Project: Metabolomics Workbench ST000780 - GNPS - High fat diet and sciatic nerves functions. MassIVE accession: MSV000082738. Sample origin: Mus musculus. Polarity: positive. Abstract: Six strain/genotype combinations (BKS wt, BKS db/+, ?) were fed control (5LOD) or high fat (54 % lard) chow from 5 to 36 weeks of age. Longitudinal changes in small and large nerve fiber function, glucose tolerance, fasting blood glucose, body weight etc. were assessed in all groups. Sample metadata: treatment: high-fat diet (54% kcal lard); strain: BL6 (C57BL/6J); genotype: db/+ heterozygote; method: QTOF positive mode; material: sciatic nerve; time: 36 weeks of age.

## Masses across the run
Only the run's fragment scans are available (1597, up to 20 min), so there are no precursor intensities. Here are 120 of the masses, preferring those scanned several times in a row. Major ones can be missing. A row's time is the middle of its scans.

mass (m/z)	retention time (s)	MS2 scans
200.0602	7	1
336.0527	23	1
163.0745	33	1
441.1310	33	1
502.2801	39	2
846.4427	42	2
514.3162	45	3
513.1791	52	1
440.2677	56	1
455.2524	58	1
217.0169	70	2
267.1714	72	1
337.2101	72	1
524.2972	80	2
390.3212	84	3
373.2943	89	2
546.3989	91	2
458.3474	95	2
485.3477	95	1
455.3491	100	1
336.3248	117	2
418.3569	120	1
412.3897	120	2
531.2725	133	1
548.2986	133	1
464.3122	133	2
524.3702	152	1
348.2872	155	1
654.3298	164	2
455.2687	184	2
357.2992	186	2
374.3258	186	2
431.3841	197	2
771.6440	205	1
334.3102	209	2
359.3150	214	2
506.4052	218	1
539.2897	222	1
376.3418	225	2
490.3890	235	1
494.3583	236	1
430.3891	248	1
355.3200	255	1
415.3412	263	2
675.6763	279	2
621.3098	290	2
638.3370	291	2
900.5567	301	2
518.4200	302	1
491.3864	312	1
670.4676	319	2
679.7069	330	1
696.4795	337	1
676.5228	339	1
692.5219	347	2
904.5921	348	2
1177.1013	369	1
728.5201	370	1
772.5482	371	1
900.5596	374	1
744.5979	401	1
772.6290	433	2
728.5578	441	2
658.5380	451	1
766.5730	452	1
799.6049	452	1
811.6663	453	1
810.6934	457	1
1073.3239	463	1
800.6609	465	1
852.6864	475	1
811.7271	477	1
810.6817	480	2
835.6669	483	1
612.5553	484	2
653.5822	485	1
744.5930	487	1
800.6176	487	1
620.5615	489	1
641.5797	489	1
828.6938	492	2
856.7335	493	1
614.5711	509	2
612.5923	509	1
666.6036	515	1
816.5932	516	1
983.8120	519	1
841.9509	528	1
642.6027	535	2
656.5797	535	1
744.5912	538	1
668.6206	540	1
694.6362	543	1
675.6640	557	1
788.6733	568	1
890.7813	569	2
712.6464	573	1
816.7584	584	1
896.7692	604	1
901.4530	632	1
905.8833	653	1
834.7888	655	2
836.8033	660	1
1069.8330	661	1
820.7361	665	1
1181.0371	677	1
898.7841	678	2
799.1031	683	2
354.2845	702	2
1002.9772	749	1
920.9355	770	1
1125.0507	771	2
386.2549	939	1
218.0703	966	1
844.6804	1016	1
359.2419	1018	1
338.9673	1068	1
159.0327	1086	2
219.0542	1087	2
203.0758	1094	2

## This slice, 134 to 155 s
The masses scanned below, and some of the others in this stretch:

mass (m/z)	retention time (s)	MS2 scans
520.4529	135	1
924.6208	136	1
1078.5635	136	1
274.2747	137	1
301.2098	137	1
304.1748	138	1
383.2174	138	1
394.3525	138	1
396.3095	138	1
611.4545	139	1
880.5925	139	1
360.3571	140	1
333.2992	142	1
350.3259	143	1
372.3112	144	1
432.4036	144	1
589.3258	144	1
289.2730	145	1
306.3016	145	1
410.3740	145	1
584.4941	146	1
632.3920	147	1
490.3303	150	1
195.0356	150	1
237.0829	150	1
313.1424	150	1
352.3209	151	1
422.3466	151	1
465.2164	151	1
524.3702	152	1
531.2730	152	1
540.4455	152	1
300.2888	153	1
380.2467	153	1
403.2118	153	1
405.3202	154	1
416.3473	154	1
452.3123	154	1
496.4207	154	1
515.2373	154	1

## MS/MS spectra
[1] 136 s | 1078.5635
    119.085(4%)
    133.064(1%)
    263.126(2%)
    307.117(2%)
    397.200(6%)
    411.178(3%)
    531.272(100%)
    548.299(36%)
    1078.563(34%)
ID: Ion formula probably C66H80NO12+. Another ion of the same compound would help confirm this. Some main peaks are unassigned, so the spectrum may be mixed.

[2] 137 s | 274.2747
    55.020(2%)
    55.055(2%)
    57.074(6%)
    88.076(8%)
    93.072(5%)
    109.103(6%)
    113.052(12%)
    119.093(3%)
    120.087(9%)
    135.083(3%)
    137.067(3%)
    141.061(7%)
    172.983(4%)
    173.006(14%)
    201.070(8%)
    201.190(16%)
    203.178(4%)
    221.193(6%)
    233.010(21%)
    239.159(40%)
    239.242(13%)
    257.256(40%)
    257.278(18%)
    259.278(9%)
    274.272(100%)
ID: Fragments with one fitting formula: 88.076 C4H10NO+, 55.055 C4H7+.

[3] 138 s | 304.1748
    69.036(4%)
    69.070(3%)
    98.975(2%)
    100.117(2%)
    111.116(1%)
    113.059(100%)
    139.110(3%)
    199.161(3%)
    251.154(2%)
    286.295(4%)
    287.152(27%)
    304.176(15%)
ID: Ion formula probably C14H26NO6+. This spectrum alone may not be enough to confirm it.

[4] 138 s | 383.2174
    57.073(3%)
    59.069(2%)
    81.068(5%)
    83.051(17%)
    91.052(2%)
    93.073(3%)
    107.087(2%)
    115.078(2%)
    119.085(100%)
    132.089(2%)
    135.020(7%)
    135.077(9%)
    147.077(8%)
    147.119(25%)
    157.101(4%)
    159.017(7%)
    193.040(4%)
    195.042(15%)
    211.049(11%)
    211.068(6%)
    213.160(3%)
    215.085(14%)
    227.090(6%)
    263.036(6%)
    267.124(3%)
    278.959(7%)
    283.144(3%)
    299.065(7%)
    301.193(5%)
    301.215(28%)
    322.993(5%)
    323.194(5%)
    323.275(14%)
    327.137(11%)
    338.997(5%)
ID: Fragments with one fitting formula: 147.077 C5H11N2O3+, 119.085 C9H11+.

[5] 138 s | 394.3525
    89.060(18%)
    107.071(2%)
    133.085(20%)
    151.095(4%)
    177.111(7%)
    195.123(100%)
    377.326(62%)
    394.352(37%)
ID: C21H48NO5+; most likely C21H44O5 as [M+NH4]+. No structure assigned. (p = 0.95). Class: Organooxygen compounds.
Possible structures for C21H44O5 [M+NH4]+ (probability):
  2-[2-[2-(2-tridecoxyethoxy)ethoxy]ethoxy]ethanol, CCCCCCCCCCCCCOCCOCCOCCOCCO 0.26
  2-[2-[2-[2-(11-methyldodecoxy)ethoxy]ethoxy]ethoxy]ethanol, CC(C)CCCCCCCCCCOCCOCCOCCOCCO 0.03
  not listed 0.71
Annotated peaks:
  195.123 = C8H19O5+
  377.326 = C21H45O5+ (loss of NH3)
  394.352 = C21H48NO5+ (precursor)

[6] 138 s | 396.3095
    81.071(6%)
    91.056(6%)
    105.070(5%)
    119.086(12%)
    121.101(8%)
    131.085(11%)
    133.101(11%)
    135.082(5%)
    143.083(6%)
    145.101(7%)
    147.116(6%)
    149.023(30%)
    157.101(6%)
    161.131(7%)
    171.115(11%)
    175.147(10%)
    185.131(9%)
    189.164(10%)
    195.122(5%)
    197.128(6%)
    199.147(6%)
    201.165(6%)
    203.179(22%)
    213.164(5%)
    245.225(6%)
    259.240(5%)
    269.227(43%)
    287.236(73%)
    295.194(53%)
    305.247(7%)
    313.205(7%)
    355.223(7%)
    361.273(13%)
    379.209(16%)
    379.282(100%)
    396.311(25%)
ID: Composition C23H42NO4+; not identified further. (p = 1.00). Class: Glycerolipids.
Annotated peaks:
  81.071 = C6H9+
  105.070 = C8H9+
  119.086 = C9H11+
  121.101 = C9H13+
  133.101 = C10H13+
  145.101 = C11H13+
  147.116 = C11H15+
  149.023 = C8H5O3+
  157.101 = C12H13+
  189.164 = C14H21+
  201.165 = C15H21+
  203.179 = C15H23+
  213.164 = C16H21+
  269.227 = C20H29+
  287.236 = C20H31O+
  305.247 = C20H33O2+ (loss of C3H9NO2)
  361.273 = C23H37O3+ (loss of H2O + NH3)
  396.311 = C23H42NO4+ (precursor)

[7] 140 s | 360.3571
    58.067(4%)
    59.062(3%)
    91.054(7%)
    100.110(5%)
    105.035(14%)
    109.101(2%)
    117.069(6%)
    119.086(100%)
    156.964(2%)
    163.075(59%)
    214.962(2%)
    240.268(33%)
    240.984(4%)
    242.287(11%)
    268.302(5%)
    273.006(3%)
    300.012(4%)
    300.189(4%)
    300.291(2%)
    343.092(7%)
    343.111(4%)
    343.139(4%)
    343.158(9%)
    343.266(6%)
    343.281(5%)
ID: Fragments with one fitting formula: 119.086 C9H11+, 91.054 C7H7+.

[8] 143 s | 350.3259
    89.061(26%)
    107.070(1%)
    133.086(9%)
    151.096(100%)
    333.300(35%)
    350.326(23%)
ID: [M+NH4]+ of C19H40O4; a weak lead is 2-[2-(2-tridecoxyethoxy)ethoxy]ethanol, CCCCCCCCCCCCCOCCOCCOCCO or something close to it. (p = 0.51). Class: Organooxygen compounds.
Annotated peaks:
  151.096 = C6H15O4+
  333.300 = C19H41O4+ (loss of NH3)
  350.326 = C19H44NO4+ (precursor)

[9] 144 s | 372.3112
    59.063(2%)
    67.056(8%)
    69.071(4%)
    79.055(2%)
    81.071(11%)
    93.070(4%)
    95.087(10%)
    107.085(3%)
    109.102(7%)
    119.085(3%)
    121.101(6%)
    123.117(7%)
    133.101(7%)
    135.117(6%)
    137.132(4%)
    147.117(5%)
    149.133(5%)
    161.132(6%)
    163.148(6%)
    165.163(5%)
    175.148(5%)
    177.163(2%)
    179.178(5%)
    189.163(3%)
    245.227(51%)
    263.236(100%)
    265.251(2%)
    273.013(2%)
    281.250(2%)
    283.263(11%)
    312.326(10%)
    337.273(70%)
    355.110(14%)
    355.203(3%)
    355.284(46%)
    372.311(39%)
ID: Lipid MG 18:2 (C21H38O4, [M+NH4]+); chains and positions are not fixed. (p = 0.96).
Annotated peaks:
  81.071 = C6H9+
  95.087 = C7H11+
  109.102 = C8H13+
  121.101 = C9H13+
  123.117 = C9H15+
  133.101 = C10H13+
  135.117 = C10H15+
  147.117 = C11H15+
  149.133 = C11H17+
  163.148 = C12H19+
  165.163 = C12H21+
  175.148 = C13H19+
  245.227 = C18H29+
  263.236 = C18H31O+
  283.263 = C18H35O2+ (loss of C3H7NO2)
  337.273 = C21H37O3+ (loss of H2O + NH3)
  355.284 = C21H39O4+ (loss of NH3)
  372.311 = C21H42NO4+ (precursor)

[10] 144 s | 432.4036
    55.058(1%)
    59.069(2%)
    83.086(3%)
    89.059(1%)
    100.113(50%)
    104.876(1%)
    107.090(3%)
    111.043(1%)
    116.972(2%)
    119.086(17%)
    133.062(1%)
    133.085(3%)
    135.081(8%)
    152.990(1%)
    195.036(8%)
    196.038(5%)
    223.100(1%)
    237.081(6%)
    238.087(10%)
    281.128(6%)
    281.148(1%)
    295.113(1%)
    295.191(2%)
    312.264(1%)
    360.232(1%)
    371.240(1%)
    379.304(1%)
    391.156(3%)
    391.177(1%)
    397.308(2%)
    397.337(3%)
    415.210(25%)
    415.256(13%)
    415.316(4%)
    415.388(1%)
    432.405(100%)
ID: Fragments with one fitting formula: 135.081 C9H11O+, 119.086 C9H11+, 100.113 C6H14N+, 83.086 C6H11+.

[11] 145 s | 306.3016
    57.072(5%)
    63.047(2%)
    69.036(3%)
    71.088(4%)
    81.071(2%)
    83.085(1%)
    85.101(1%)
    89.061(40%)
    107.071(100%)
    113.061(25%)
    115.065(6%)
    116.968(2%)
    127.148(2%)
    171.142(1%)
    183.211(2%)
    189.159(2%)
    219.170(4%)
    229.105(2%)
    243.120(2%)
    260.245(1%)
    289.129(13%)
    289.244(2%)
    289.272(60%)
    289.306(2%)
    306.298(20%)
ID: Fragments with one fitting formula: 107.071 C4H11O3+, 89.061 C4H9O2+.

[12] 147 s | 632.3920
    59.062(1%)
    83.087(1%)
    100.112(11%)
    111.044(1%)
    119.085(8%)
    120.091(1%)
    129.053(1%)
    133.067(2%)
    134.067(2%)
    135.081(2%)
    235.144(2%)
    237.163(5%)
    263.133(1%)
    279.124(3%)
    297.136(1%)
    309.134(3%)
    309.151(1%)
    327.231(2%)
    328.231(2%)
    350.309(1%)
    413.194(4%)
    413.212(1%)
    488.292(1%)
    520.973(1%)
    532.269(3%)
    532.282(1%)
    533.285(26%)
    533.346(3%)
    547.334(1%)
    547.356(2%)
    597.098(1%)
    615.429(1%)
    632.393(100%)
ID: Fragments with one fitting formula: 119.085 C9H11+, 100.112 C6H14N+.

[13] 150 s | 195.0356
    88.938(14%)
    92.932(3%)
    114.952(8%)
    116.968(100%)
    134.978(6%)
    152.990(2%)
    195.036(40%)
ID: Likely inorganic or metal-containing ion. (p = 0.80)

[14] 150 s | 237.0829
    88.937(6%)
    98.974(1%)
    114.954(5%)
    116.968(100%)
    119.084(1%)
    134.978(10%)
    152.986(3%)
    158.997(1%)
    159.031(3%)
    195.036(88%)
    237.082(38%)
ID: Likely inorganic or metal-containing ion. (p = 0.93)

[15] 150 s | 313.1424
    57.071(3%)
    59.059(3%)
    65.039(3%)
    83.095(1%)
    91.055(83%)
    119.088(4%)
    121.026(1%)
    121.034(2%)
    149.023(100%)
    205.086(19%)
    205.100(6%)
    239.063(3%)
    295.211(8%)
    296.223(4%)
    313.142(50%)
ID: [M+H]+ of C19H20O4; probably Benzyl butyl phthalate, CCCCOC(=O)c1ccccc1C(=O)OCc1ccccc1 or a near isomer. (p = 0.80). Class: Benzene and substituted derivatives.
Possible structures for C19H20O4 [M+H]+ (probability):
  Benzyl butyl phthalate, CCCCOC(=O)c1ccccc1C(=O)OCc1ccccc1 0.44
  not listed 0.56
Annotated peaks:
  91.055 = C7H7+
  149.023 = C8H5O3+
  205.086 = C12H13O3+
  313.142 = C19H21O4+ (precursor)

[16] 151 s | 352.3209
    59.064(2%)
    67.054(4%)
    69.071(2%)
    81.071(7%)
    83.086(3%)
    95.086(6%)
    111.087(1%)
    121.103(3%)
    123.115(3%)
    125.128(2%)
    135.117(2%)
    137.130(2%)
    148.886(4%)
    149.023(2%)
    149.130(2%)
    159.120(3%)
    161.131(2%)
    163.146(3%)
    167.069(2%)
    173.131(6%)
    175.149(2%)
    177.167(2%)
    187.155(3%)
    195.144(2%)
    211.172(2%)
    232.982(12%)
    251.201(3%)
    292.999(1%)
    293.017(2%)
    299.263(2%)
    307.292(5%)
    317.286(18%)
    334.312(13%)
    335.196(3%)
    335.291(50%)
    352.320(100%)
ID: Composition C22H42NO2+; not identified further.

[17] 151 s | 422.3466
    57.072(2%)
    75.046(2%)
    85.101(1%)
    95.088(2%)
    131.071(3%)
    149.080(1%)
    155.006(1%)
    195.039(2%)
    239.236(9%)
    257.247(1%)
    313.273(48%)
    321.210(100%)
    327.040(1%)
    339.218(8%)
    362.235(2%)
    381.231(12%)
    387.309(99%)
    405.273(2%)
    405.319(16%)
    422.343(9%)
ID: Composition C22H48NO6+; not identified further. (p = 1.00). Class: Glycerolipids.
Annotated peaks:
  313.273 = C19H37O3+
  387.309 = C22H43O5+ (loss of H2O + NH3)

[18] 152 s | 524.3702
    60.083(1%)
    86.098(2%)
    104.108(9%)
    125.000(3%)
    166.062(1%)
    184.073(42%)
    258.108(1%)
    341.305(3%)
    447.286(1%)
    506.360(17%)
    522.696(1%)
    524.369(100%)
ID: Lipid: LPC 18:0 (C26H54NO7P, [M+H]+).
Annotated peaks:
  104.108 = C5H14NO+
  125.000 = C2H6O4P+
  184.073 = C5H15NO4P+
  341.305 = C21H41O3+
  506.360 = C26H53NO6P+ (loss of H2O)
  524.369 = C26H55NO7P+ (precursor)

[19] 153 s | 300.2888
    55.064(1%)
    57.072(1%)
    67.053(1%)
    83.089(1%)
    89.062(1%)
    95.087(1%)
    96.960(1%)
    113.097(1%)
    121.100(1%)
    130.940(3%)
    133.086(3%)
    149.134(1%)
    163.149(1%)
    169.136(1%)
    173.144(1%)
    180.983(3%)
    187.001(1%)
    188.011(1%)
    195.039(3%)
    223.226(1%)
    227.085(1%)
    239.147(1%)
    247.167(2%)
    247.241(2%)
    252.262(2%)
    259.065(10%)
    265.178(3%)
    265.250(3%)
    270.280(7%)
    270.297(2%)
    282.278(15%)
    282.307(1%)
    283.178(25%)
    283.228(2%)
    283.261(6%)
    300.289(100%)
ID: Composition C18H38NO2+; not identified further.

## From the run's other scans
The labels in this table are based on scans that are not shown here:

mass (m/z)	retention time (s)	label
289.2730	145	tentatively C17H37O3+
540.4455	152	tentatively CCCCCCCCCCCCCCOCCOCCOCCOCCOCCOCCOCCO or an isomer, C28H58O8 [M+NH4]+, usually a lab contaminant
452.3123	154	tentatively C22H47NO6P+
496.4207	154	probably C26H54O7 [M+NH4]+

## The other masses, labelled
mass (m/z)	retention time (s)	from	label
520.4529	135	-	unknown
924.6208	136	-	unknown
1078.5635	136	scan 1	tentatively C66H80NO12+ (the spectrum may be mixed)
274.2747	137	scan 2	unknown
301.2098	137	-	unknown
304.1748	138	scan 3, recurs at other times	tentatively C14H26NO6+ (perhaps background, or a peak's tail)
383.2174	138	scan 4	unknown
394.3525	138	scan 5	probably C21H44O5 [M+NH4]+
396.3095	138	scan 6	C23H42NO4+
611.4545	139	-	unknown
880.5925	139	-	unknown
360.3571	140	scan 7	unknown
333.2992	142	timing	probably [M+H]+ of the molecule that gives 350.3259 (tentatively 2-[2-(2-tridecoxyethoxy)ethoxy]ethanol or an isomer), usually a lab contaminant
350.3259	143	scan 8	tentatively 2-[2-(2-tridecoxyethoxy)ethoxy]ethanol or an isomer, C19H40O4 [M+NH4]+, usually a lab contaminant
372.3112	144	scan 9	MG 18:2, C21H38O4 [M+NH4]+
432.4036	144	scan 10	unknown
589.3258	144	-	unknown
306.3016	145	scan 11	unknown
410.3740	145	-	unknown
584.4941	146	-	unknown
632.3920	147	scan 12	unknown
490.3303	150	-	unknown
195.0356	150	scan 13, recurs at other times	probably an inorganic or metal-containing ion (perhaps background, or a peak's tail)
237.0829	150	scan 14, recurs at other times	probably an inorganic or metal-containing ion (perhaps background, or a peak's tail)
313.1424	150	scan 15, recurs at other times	likely Benzyl butyl phthalate or an isomer, C19H20O4 [M+H]+, usually a lab contaminant (perhaps background, or a peak's tail)
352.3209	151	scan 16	probably C22H42NO2+
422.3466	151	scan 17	C22H48NO6+
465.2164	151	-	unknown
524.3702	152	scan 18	LPC 18:0, C26H54NO7P [M+H]+
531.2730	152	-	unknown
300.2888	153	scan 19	probably C18H38NO2+
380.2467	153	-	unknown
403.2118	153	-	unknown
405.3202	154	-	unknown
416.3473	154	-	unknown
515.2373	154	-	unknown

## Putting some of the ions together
- At 143 s, 2 masses probably come from one molecule, tentatively 2-[2-(2-tridecoxyethoxy)ethoxy]ethanol or an isomer (C19H40O4), usually a lab contaminant: 350.3259 [M+NH4]+ and 333.2992 [M+H]+.